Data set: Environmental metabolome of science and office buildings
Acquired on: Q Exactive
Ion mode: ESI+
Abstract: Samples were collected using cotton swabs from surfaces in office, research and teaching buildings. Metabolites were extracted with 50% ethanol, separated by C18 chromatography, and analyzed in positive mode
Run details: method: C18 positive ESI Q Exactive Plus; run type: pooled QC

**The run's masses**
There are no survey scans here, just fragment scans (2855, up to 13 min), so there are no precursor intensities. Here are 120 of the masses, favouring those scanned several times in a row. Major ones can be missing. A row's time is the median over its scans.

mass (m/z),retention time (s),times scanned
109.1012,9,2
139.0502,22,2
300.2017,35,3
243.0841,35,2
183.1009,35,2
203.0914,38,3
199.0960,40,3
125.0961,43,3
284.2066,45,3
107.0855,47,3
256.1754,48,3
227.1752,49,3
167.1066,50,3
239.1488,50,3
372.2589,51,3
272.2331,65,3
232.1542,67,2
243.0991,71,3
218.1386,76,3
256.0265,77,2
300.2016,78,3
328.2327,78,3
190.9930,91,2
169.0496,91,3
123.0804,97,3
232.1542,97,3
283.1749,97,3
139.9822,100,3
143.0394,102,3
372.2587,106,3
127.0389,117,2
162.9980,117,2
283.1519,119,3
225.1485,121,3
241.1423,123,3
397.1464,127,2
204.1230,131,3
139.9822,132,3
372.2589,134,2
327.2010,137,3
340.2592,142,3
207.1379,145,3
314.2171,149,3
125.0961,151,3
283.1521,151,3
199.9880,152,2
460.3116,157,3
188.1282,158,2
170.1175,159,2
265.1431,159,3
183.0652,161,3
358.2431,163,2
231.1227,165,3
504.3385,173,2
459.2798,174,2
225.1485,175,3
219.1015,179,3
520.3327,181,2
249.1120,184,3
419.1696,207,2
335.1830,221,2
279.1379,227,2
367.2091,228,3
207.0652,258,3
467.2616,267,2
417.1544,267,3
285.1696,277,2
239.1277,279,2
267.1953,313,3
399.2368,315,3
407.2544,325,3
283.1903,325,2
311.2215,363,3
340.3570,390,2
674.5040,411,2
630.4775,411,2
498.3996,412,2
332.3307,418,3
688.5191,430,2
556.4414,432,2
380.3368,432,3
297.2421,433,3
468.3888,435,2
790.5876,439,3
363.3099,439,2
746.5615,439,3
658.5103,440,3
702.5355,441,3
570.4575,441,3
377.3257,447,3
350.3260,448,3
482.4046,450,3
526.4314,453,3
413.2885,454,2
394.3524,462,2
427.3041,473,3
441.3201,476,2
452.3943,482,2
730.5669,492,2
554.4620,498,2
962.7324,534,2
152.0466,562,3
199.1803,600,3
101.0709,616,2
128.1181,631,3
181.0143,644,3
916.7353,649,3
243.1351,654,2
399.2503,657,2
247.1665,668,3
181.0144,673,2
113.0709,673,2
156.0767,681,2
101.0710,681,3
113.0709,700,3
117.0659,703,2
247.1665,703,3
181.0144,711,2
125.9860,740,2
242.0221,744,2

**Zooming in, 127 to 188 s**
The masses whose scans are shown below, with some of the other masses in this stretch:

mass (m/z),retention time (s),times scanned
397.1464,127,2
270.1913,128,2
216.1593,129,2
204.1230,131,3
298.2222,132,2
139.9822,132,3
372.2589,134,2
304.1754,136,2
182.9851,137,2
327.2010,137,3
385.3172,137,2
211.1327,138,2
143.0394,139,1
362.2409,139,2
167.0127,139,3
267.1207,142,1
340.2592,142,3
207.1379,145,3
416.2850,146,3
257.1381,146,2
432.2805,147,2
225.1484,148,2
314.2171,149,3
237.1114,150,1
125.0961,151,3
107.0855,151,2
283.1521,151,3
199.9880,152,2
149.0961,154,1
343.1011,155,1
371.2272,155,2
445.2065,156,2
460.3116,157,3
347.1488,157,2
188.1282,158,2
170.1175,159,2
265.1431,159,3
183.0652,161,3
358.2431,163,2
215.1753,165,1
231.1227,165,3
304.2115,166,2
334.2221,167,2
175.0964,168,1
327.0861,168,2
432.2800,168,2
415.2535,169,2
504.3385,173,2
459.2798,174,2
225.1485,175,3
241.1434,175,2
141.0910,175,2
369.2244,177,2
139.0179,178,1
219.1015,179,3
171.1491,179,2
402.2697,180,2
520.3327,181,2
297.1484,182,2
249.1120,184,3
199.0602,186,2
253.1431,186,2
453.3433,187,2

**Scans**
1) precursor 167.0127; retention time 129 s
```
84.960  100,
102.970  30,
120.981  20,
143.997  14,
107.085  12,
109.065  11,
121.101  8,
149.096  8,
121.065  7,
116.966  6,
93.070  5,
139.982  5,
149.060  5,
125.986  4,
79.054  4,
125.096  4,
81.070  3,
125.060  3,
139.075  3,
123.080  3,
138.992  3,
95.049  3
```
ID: Reads as inorganic or metal-containing ion.

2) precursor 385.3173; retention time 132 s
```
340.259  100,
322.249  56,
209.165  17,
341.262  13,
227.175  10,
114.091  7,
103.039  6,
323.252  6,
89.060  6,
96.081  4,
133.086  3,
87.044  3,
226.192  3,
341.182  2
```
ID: Formula candidates: C20H41N4O3+ 0.35. Losses from the precursor: C2H7N to 340.259. Low-mass fragments fit 114.091 C6H12NO+, 103.039 C4H7O3+, 89.060 C4H9O2+.

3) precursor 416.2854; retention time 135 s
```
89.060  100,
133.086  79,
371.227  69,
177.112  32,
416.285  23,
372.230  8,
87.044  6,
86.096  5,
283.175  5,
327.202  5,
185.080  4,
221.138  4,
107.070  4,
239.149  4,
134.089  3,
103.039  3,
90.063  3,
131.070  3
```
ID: Ion C18H42NO9+, likely [M+NH4]+ of C18H38O9; structure open. Likely class: Organooxygen compounds.
Possible structures for C18H38O9 [M+NH4]+ (probability): 3,6,9,12,15,18,21,24-octaoxahexacosan-1-ol, CCOCCOCCOCCOCCOCCOCCOCCOCCO (0.41); something else (0.59)
Peak formulas, by exact mass: 87.044 C4H7O2+; 89.060 C4H9O2+; 107.070 C4H11O3+; 133.086 C6H13O3+; 177.112 C8H17O4+; 185.080 C9H13O4+; 221.138 C10H21O5+; 283.175 C12H27O7+ loss of C6H15NO2; 327.202 C14H31O8+ loss of C4H11NO; 371.227 C16H35O9+ loss of C2H7N; 416.285 C18H42NO9+ precursor

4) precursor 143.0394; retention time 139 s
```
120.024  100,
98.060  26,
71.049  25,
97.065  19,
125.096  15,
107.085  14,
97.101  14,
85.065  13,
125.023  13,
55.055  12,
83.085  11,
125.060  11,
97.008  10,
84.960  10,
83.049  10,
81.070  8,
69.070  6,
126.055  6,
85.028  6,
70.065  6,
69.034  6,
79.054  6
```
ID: Low-mass fragments fit 98.060 C5H8NO+, 97.065 C6H9O+, 83.049 C5H7O+, 81.070 C6H9+, 79.054 C6H7+, 71.049 C4H7O+, 70.065 C4H8N+, 69.070 C5H9+, 69.034 C4H5O+.

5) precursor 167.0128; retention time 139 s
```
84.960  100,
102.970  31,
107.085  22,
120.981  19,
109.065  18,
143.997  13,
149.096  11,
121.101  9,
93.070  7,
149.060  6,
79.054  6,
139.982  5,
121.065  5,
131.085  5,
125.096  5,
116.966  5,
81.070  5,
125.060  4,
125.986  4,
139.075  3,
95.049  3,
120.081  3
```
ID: Reads as calcium adduct ion (CaC5H7N2O2+).

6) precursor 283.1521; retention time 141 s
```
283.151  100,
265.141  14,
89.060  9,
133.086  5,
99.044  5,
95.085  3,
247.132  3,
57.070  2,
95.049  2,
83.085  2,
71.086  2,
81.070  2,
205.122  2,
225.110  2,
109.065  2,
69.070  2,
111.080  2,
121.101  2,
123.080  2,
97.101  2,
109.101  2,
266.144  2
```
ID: Formula candidates: C13H24NaO5+ 0.21. Losses from the precursor: H2O to 265.141. Low-mass fragments fit 133.086 C6H13O3+, 123.080 C8H11O+, 121.101 C9H13+, 111.080 C7H11O+, 109.101 C8H13+, 109.065 C7H9O+, 99.044 C5H7O2+, 97.101 C7H13+, 95.085 C7H11+, 95.049 C6H7O+, 89.060 C4H9O2+, 83.085 C6H11+, 81.070 C6H9+, 71.086 C5H11+, 69.070 C5H9+, 57.070 C4H9+. Often a marker: 133.086 (polyethylene glycol unit), 89.060 (polyethylene glycol unit); isomers are possible.

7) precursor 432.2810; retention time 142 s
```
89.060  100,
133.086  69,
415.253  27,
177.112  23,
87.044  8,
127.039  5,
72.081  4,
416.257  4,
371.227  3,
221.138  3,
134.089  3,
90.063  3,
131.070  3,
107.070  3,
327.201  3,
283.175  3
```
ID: Likely Nonaethylene glycol, OCCOCCOCCOCCOCCOCCOCCOCCOCCO (C18H38O10, [M+NH4]+).
Possible structures for C18H38O10 [M+NH4]+ (probability): Nonaethylene glycol, OCCOCCOCCOCCOCCOCCOCCOCCOCCO (0.87); something else (0.13)
Peak formulas, by exact mass: 87.044 C4H7O2+; 89.060 C4H9O2+ (*CCOCCO); 127.039 C6H7O3+; 133.086 C6H13O3+ (*CCOCCOCCO); 177.112 C8H17O4+ (*CCOCCOCCOCCO); 415.253 C18H39O10+ loss of NH3

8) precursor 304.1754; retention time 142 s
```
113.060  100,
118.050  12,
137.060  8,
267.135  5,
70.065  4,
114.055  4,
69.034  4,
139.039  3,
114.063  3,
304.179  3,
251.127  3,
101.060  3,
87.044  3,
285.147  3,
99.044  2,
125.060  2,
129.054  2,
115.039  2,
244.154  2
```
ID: [M+NH4]+ of C14H22O6; best candidate, uncertain: C=C(C)C(=O)OCCOCCOCCOC(=O)C(=C)C.
Possible structures for C14H22O6 [M+NH4]+ (probability): C=C(C)C(=O)OCCOCCOCCOC(=O)C(=C)C (0.63); 9,10-dihydro-(6R,11R,12R,14R)-colletodiol, CC1CC(O)C(O)CCC(=O)OC(C)CC=CC(=O)O1 (0.03); 8-[2-(2-methylprop-2-enoyloxy)ethoxy]-8-oxooctanoic acid, C=C(C)C(=O)OCCOC(=O)CCCCCCC(=O)O (0.03); something else (0.31)
Peak formulas, by exact mass: 113.060 C6H9O2+ loss of C8H17NO4; 137.060 C8H9O2+

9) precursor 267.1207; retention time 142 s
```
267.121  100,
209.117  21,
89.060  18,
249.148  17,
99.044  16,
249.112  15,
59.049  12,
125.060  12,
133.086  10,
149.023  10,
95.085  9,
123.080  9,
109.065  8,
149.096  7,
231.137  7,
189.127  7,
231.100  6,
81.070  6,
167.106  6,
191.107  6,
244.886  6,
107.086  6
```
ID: Ion C12H20NaO5+, likely [M+Na]+ of C12H20O5; structure open. This scan alone may not settle the call.
Peak formulas, by exact mass: 59.049 C3H7O+; 81.070 C6H9+ loss of C6H11NaO5; 89.060 C4H9O2+ loss of C8H11NaO3; 95.085 C7H11+ loss of C5H9NaO5; 99.044 C5H7O2+ loss of C7H13NaO3; 107.086 C8H11+ loss of C4H9NaO5; 109.065 C7H9O+ loss of C5H11NaO4; 123.080 C8H11O+ loss of C4H9NaO4; 125.060 C7H9O2+ loss of C5H11NaO3; 133.086 C6H13O3+ loss of C6H7NaO2; 149.096 C10H13O+; 167.106 C10H15O2+ loss of C2H5NaO3; 191.107 C12H15O2+; 209.117 C12H17O3+; 267.121 C12H20NaO5+ precursor

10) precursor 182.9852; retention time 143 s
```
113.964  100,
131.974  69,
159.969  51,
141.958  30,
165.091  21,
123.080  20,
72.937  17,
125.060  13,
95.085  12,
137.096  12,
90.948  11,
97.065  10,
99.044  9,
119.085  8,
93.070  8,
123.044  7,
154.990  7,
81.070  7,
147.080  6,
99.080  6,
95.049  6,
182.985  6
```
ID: Reads as iron adduct ion (FeC5H7N2O2+). This scan alone may not settle the call.

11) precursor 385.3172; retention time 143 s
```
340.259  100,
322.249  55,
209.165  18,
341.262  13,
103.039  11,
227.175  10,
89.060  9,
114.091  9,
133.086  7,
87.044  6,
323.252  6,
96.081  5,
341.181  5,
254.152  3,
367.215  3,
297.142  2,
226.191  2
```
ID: Formula candidates: C20H41N4O3+ 0.36. Losses from the precursor: C2H7N to 340.259. Low-mass fragments fit 133.086 C6H13O3+, 114.091 C6H12NO+, 103.039 C4H7O3+, 96.081 C6H10N+, 89.060 C4H9O2+, 87.044 C4H7O2+.

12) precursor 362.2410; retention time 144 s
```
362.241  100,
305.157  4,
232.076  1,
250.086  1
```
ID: The ion is C18H33N3NaO3+. This ion alone may not settle the call.

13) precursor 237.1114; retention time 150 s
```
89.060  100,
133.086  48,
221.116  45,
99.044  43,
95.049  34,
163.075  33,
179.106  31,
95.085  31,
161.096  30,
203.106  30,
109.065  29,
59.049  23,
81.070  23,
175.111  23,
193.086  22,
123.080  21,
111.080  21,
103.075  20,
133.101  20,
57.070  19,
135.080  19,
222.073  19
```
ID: Best ion formula, uncertain: C13H17O4+.
Peak formulas, by exact mass: 57.070 C4H9+ loss of C9H8O4; 59.049 C3H7O+ loss of C10H10O3; 81.070 C6H9+ loss of C7H8O4; 89.060 C4H9O2+ loss of C9H8O2; 95.049 C6H7O+ loss of C7H10O3; 95.085 C7H11+ loss of C6H6O4; 99.044 C5H7O2+ loss of C8H10O2; 103.075 C5H11O2+ loss of C8H6O2; 109.065 C7H9O+ loss of C6H8O3; 111.080 C7H11O+ loss of C6H6O3; 123.080 C8H11O+ loss of C5H6O3; 133.086 C6H13O3+ loss of C7H4O; 133.101 C10H13+ loss of C3H4O4; 135.080 C9H11O+ loss of C4H6O3; 161.096 C11H13O+ loss of C2H4O3; 163.075 C10H11O2+ loss of C3H6O2; 175.111 C12H15O+ loss of CH2O3; 179.106 C11H15O2+ loss of C2H2O2; 193.086 C11H13O3+ loss of C2H4O

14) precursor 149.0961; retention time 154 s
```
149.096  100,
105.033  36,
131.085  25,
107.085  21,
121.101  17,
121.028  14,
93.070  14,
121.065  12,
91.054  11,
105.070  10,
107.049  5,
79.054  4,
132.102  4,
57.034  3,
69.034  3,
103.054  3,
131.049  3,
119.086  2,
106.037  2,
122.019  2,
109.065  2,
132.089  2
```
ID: The ion is C10H13O+.
Peak formulas, by exact mass: 57.034 C3H5O+ loss of C7H8; 69.034 C4H5O+ loss of C6H8; 79.054 C6H7+ loss of C4H6O; 91.054 C7H7+ loss of C3H6O; 93.070 C7H9+ loss of C3H4O; 103.054 C8H7+ loss of C2H6O; 105.033 C7H5O+ loss of C3H8; 105.070 C8H9+ loss of C2H4O; 107.049 C7H7O+ loss of C3H6; 107.085 C8H11+ loss of C2H2O; 109.065 C7H9O+ loss of C3H4; 119.086 C9H11+ loss of CH2O; 121.065 C8H9O+ loss of C2H4; 121.101 C9H13+ loss of CO; 131.085 C10H11+ loss of H2O; 149.096 C10H13O+ precursor

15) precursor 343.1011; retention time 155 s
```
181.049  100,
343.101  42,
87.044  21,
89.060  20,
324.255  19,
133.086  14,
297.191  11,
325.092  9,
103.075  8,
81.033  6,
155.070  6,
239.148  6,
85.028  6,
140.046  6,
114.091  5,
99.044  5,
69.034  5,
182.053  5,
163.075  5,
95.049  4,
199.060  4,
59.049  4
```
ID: Tentatively COc1cc(C(=O)OCC2OC(O)C(O)C(O)C2O)cc(OC)c1O or a related isomer (C15H20O10, [M+H-H2O]+).
Possible structures for C15H20O10 [M+H-H2O]+ (probability): COc1cc(C(=O)OCC2OC(O)C(O)C(O)C2O)cc(OC)c1O (0.38); Benzoic acid + 1O, 2MeO, O-Hex, COc1cc(C(=O)OC2OC(CO)C(O)C(O)C2O)cc(OC)c1O (0.09); something else (0.53)
Peak formulas, by exact mass: 59.049 C3H7O+; 69.034 C4H5O+; 81.033 C5H5O+; 85.028 C4H5O2+; 87.044 C4H7O2+; 89.060 C4H9O2+; 95.049 C6H7O+; 99.044 C5H7O2+; 103.075 C5H11O2+; 133.086 C6H13O3+; 155.070 C8H11O3+ loss of C7H8O6; 163.075 C10H11O2+ loss of C5H8O7; 181.049 C9H9O4+ loss of C6H10O5; 199.060 C9H11O5+ loss of C6H8O4; 325.092 C15H17O8+ loss of H2O; 343.101 C15H19O9+ precursor

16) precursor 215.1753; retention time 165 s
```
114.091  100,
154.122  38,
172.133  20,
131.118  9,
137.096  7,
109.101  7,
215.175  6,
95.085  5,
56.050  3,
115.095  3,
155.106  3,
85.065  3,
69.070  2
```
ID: Ion C11H23N2O2+, likely [M+H]+ of C11H22N2O2; structure open.
Peak formulas, by exact mass: 95.085 C7H11+ loss of C4H12N2O2; 109.101 C8H13+ loss of C3H10N2O2; 114.091 C6H12NO+ loss of C5H11NO; 131.118 C6H15N2O+ loss of C5H8O; 137.096 C9H13O+; 154.122 C9H16NO+ loss of C2H7NO; 172.133 C9H18NO2+ loss of C2H5N; 215.175 C11H23N2O2+ precursor

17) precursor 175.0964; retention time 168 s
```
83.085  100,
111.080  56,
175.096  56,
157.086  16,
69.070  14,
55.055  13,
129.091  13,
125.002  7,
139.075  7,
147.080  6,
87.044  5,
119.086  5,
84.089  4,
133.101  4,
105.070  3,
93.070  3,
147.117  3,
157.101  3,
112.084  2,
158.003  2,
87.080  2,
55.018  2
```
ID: The ion is C8H15O4+. Likely class: Fatty Acyls. May be an in-source fragment.
Peak formulas, by exact mass: 55.055 C4H7+ loss of C4H8O4; 69.070 C5H9+ loss of C3H6O4; 83.085 C6H11+ loss of C2H4O4; 87.044 C4H7O2+ loss of C4H8O2; 111.080 C7H11O+ loss of CH2O2 + H2O; 129.091 C7H13O2+ loss of CH2O2; 139.075 C8H11O2+ loss of 2 H2O; 157.086 C8H13O3+ loss of H2O; 175.096 C8H15O4+ precursor

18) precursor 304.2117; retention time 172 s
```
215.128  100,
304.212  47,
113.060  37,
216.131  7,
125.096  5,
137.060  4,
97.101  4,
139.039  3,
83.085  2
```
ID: Ion C15H30NO5+, likely [M]+ of C15H30NO5; structure open. This scan alone may not settle the call.
Possible structures for C15H30NO5 [M]+ (probability): C[N+](C)(CCO)CCOC(=O)CCCCCCCC(=O)O (in silico) (0.13); something else (0.87)
Peak formulas, by exact mass: 113.060 C6H9O2+ loss of C9H21NO3; 125.096 C8H13O+ loss of C7H17NO4; 215.128 C11H19O4+ loss of C4H11NO; 304.212 C15H30NO5+ precursor

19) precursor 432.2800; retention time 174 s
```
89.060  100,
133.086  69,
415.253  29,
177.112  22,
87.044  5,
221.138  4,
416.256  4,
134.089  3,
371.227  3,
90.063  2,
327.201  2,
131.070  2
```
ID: Likely Nonaethylene glycol, OCCOCCOCCOCCOCCOCCOCCOCCOCCO (C18H38O10, [M+NH4]+). Likely class: Organooxygen compounds.
Possible structures for C18H38O10 [M+NH4]+ (probability): Nonaethylene glycol, OCCOCCOCCOCCOCCOCCOCCOCCOCCO (0.88); something else (0.12)
Peak formulas, by exact mass: 87.044 C4H7O2+; 89.060 C4H9O2+ (*CCOCCO); 133.086 C6H13O3+ (*CCOCCOCCO); 177.112 C8H17O4+ (*CCOCCOCCOCCO); 415.253 C18H39O10+ loss of NH3

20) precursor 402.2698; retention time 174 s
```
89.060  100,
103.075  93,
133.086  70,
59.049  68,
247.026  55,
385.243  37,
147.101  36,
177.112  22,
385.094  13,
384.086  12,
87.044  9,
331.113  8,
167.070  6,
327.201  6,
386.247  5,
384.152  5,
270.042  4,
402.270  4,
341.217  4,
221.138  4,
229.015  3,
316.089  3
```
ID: Likely COCCOCCOCCOCCOCCOCCOCCOCCO (C17H36O9, [M+NH4]+). Likely class: Organooxygen compounds.
Possible structures for C17H36O9 [M+NH4]+ (probability): COCCOCCOCCOCCOCCOCCOCCOCCO (0.74); something else (0.26)
Peak formulas, by exact mass: 59.049 C3H7O+; 87.044 C4H7O2+; 89.060 C4H9O2+; 103.075 C5H11O2+ (*CCOCCOC); 133.086 C6H13O3+; 147.101 C7H15O3+ (*CCOCCOCCOC); 167.070 C9H11O3+; 177.112 C8H17O4+; 327.201 C14H31O8+ (*OCCOCCOCCOCCOCCOCCOCCO); 385.243 C17H37O9+ loss of NH3; 402.270 C17H40NO9+ precursor

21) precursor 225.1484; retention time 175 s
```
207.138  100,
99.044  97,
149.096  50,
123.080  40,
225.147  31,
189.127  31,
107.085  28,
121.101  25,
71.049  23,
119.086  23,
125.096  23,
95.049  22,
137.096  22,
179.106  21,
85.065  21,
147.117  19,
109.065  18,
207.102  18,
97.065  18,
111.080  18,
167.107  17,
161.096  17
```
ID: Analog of 7-methylidene-10-oxo-4-propan-2-ylundec-5-enoic acid (C=C(C=CC(CCC(=O)O)C(C)C)CCC(C)=O); mass difference -28.0313, -C2H4. So [M+H]+ of C13H20O3. The scaffold is a hypothesis.
Peak formulas, by exact mass: 85.065 C5H9O+ loss of C8H12O2; 95.049 C6H7O+ loss of C7H14O2; 97.065 C6H9O+ loss of C7H12O2; 99.044 C5H7O2+ loss of C8H14O; 107.085 C8H11+ loss of C5H10O3; 109.065 C7H9O+ loss of C6H12O2; 111.080 C7H11O+ loss of C6H10O2; 119.086 C9H11+ loss of C4H10O3; 121.101 C9H13+ loss of C4H8O3; 123.080 C8H11O+ loss of C5H10O2; 137.096 C9H13O+ loss of C4H8O2; 147.117 C11H15+ loss of C2H6O3; 149.096 C10H13O+ loss of C3H8O2; 161.096 C11H13O+; 167.107 C10H15O2+ loss of C3H6O; 179.106 C11H15O2+ loss of C2H6O; 189.127 C13H17O+ loss of 2 H2O; 207.138 C13H19O2+ loss of H2O; 225.147 C13H21O3+ precursor

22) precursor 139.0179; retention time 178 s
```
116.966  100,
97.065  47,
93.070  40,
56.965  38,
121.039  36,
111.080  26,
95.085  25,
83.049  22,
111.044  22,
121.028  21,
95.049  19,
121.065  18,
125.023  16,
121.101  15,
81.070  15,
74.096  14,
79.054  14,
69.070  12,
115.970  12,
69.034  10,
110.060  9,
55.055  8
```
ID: Low-mass fragments fit 55.055 C4H7+.

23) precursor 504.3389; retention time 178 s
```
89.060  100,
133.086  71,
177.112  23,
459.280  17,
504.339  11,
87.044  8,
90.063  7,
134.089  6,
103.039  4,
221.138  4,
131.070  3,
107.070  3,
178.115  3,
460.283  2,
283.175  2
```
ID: [M+NH4]+ of C22H46O11; best candidate, uncertain: CCOCCOCCOCCOCCOCCOCCOCCOCCOCCOCCO. Likely class: Organooxygen compounds.
Possible structures for C22H46O11 [M+NH4]+ (probability): CCOCCOCCOCCOCCOCCOCCOCCOCCOCCOCCO (0.64); OCCOCCOCCOCCOCCCCOCCOCCOCCOCCOCCO (0.03); something else (0.33)
Peak formulas, by exact mass: 87.044 C4H7O2+; 89.060 C4H9O2+; 133.086 C6H13O3+; 177.112 C8H17O4+; 459.280 C20H43O11+ loss of C2H7N; 504.339 C22H50NO11+ precursor

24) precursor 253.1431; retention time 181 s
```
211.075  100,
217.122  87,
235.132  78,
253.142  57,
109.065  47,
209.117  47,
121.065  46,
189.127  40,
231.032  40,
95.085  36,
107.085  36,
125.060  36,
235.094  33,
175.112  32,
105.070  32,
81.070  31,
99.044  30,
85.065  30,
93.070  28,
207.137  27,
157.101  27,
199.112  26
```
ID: Best ion formula, uncertain: C14H21O4+.
Peak formulas, by exact mass: 81.070 C6H9+ loss of C8H12O4; 85.065 C5H9O+ loss of C9H12O3; 93.070 C7H9+ loss of C7H12O4; 95.085 C7H11+ loss of C7H10O4; 99.044 C5H7O2+ loss of C9H14O2; 105.070 C8H9+ loss of C6H12O4; 107.085 C8H11+ loss of C6H10O4; 109.065 C7H9O+ loss of C7H12O3; 121.065 C8H9O+ loss of C6H12O3; 125.060 C7H9O2+ loss of C7H12O2; 157.101 C12H13+; 175.112 C12H15O+ loss of C2H6O3; 189.127 C13H17O+ loss of CH2O2 + H2O; 199.112 C14H15O+ loss of 3 H2O; 207.137 C13H19O2+ loss of CH2O2; 209.117 C12H17O3+ loss of C2H4O; 217.122 C14H17O2+ loss of 2 H2O; 235.132 C14H19O3+ loss of H2O; 253.142 C14H21O4+ precursor

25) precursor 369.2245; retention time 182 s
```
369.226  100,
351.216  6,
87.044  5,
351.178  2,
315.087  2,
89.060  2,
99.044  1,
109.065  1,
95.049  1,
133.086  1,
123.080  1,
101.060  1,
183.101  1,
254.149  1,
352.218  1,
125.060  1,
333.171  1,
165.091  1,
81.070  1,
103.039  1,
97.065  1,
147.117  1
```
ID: Ion C18H34NaO6+, likely [M+Na]+ of C18H34O6; structure open.
Peak formulas, by exact mass: 81.070 C6H9+; 87.044 C4H7O2+; 89.060 C4H9O2+; 95.049 C6H7O+; 97.065 C6H9O+; 99.044 C5H7O2+; 101.060 C5H9O2+; 103.039 C4H7O3+; 109.065 C7H9O+; 123.080 C8H11O+; 125.060 C7H9O2+; 133.086 C6H13O3+; 147.117 C11H15+; 165.091 C10H13O2+; 183.101 C10H15O3+; 369.226 C18H34NaO6+ precursor

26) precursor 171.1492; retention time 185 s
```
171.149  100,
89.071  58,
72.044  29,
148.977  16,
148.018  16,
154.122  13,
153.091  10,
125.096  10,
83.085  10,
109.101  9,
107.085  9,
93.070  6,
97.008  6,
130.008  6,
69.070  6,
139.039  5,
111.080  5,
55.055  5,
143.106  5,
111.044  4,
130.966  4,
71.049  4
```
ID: Tentatively 3-Cyclohexyl-1,1-dimethylurea, CN(C)C(=O)NC1CCCCC1 or a related isomer (C9H18N2O, [M+H]+).
Possible structures for C9H18N2O [M+H]+ (probability): 3-Cyclohexyl-1,1-dimethylurea, CN(C)C(=O)NC1CCCCC1 (0.47); something else (0.53)
Peak formulas, by exact mass: 55.055 C4H7+ loss of C5H12N2O; 69.070 C5H9+ loss of C4H10N2O; 71.049 C4H7O+ loss of C5H12N2; 72.044 C3H6NO+ loss of C6H13N; 83.085 C6H11+ loss of C3H8N2O; 89.071 C3H9N2O+ loss of C6H10; 93.070 C7H9+; 107.085 C8H11+; 109.101 C8H13+ loss of CH6N2O; 111.080 C7H11O+ loss of C2H8N2; 125.096 C8H13O+ loss of CH6N2; 154.122 C9H16NO+ loss of NH3; 171.149 C9H19N2O+ precursor

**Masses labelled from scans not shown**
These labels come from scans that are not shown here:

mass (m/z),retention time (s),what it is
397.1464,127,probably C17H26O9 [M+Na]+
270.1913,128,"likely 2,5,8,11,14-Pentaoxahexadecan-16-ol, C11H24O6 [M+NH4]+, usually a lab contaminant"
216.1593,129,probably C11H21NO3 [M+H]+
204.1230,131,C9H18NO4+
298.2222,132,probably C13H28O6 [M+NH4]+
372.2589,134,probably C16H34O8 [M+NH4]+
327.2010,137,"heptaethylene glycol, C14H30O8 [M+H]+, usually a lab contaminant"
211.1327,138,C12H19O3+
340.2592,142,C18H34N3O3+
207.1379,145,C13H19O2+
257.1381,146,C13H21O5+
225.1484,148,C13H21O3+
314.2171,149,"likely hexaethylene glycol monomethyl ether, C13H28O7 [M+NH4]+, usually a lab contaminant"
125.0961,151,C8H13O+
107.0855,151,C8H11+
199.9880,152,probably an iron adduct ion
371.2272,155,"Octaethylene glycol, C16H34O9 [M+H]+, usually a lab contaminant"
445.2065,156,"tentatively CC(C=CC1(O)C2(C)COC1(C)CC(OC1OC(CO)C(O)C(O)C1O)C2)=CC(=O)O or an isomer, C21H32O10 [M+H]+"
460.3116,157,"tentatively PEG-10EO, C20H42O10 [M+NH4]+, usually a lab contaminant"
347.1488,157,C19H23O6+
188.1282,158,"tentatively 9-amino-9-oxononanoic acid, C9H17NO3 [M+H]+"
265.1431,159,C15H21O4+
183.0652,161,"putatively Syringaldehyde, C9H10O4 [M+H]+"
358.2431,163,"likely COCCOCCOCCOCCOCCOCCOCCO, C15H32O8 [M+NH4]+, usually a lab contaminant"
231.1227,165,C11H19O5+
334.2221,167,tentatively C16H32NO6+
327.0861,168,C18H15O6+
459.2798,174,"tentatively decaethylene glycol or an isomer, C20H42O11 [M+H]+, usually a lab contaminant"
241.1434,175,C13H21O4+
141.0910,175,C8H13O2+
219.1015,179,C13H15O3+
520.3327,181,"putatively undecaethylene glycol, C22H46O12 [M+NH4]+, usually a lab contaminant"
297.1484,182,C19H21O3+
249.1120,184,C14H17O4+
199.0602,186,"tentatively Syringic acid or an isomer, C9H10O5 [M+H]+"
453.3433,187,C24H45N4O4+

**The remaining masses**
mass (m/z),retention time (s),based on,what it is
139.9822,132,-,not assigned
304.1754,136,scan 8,"tentatively C=C(C)C(=O)OCCOCCOCCOC(=O)C(=C)C, C14H22O6 [M+NH4]+, usually a lab contaminant"
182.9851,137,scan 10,probably an iron adduct ion
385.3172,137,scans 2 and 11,not assigned
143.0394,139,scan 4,not assigned
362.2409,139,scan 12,probably C18H33N3NaO3+
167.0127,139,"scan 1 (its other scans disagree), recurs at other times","probably an inorganic or metal-containing ion (perhaps background, or a peak's tail)"
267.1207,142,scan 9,probably C12H20O5 [M+Na]+
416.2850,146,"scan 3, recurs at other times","probably C18H38O9 [M+NH4]+ (perhaps background, or a peak's tail)"
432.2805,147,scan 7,"likely Nonaethylene glycol, C18H38O10 [M+NH4]+, usually a lab contaminant"
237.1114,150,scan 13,tentatively C13H17O4+
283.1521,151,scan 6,not assigned
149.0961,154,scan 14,C10H13O+
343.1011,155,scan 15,"tentatively COc1cc(C(=O)OCC2OC(O)C(O)C(O)C2O)cc(OC)c1O or an isomer, C15H20O10 [M+H-H2O]+"
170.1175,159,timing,probably [M+H-H2O]+ of the molecule that gives 188.1282 (tentatively 9-amino-9-oxononanoic acid)
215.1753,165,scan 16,probably C11H22N2O2 [M+H]+
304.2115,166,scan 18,probably C15H30NO5 [M]+
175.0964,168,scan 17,C8H15O4+
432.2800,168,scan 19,"likely Nonaethylene glycol, C18H38O10 [M+NH4]+, usually a lab contaminant"
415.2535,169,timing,"probably [M+H]+ of the molecule that gives 432.2800 (likely Nonaethylene glycol), usually a lab contaminant"
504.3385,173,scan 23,"tentatively CCOCCOCCOCCOCCOCCOCCOCCOCCOCCOCCO, C22H46O11 [M+NH4]+, usually a lab contaminant"
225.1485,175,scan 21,probably C13H20O3 [M+H]+
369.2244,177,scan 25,probably C18H34O6 [M+Na]+
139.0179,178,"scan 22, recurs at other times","not assigned (perhaps background, or a peak's tail)"
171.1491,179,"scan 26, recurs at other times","tentatively 3-Cyclohexyl-1,1-dimethylurea or an isomer, C9H18N2O [M+H]+ (perhaps background, or a peak's tail)"
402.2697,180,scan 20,"likely COCCOCCOCCOCCOCCOCCOCCOCCO, C17H36O9 [M+NH4]+, usually a lab contaminant"
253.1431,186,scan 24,tentatively C14H21O4+

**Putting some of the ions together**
- At 158 s, 2 masses probably come from one molecule, tentatively 9-amino-9-oxononanoic acid (C9H17NO3): 188.1282 [M+H]+ and 170.1175 [M+H-H2O]+.
- At 168 s, 2 masses probably come from one molecule, likely Nonaethylene glycol (C18H38O10), usually a lab contaminant: 432.2800 [M+NH4]+ and 415.2535 [M+H]+.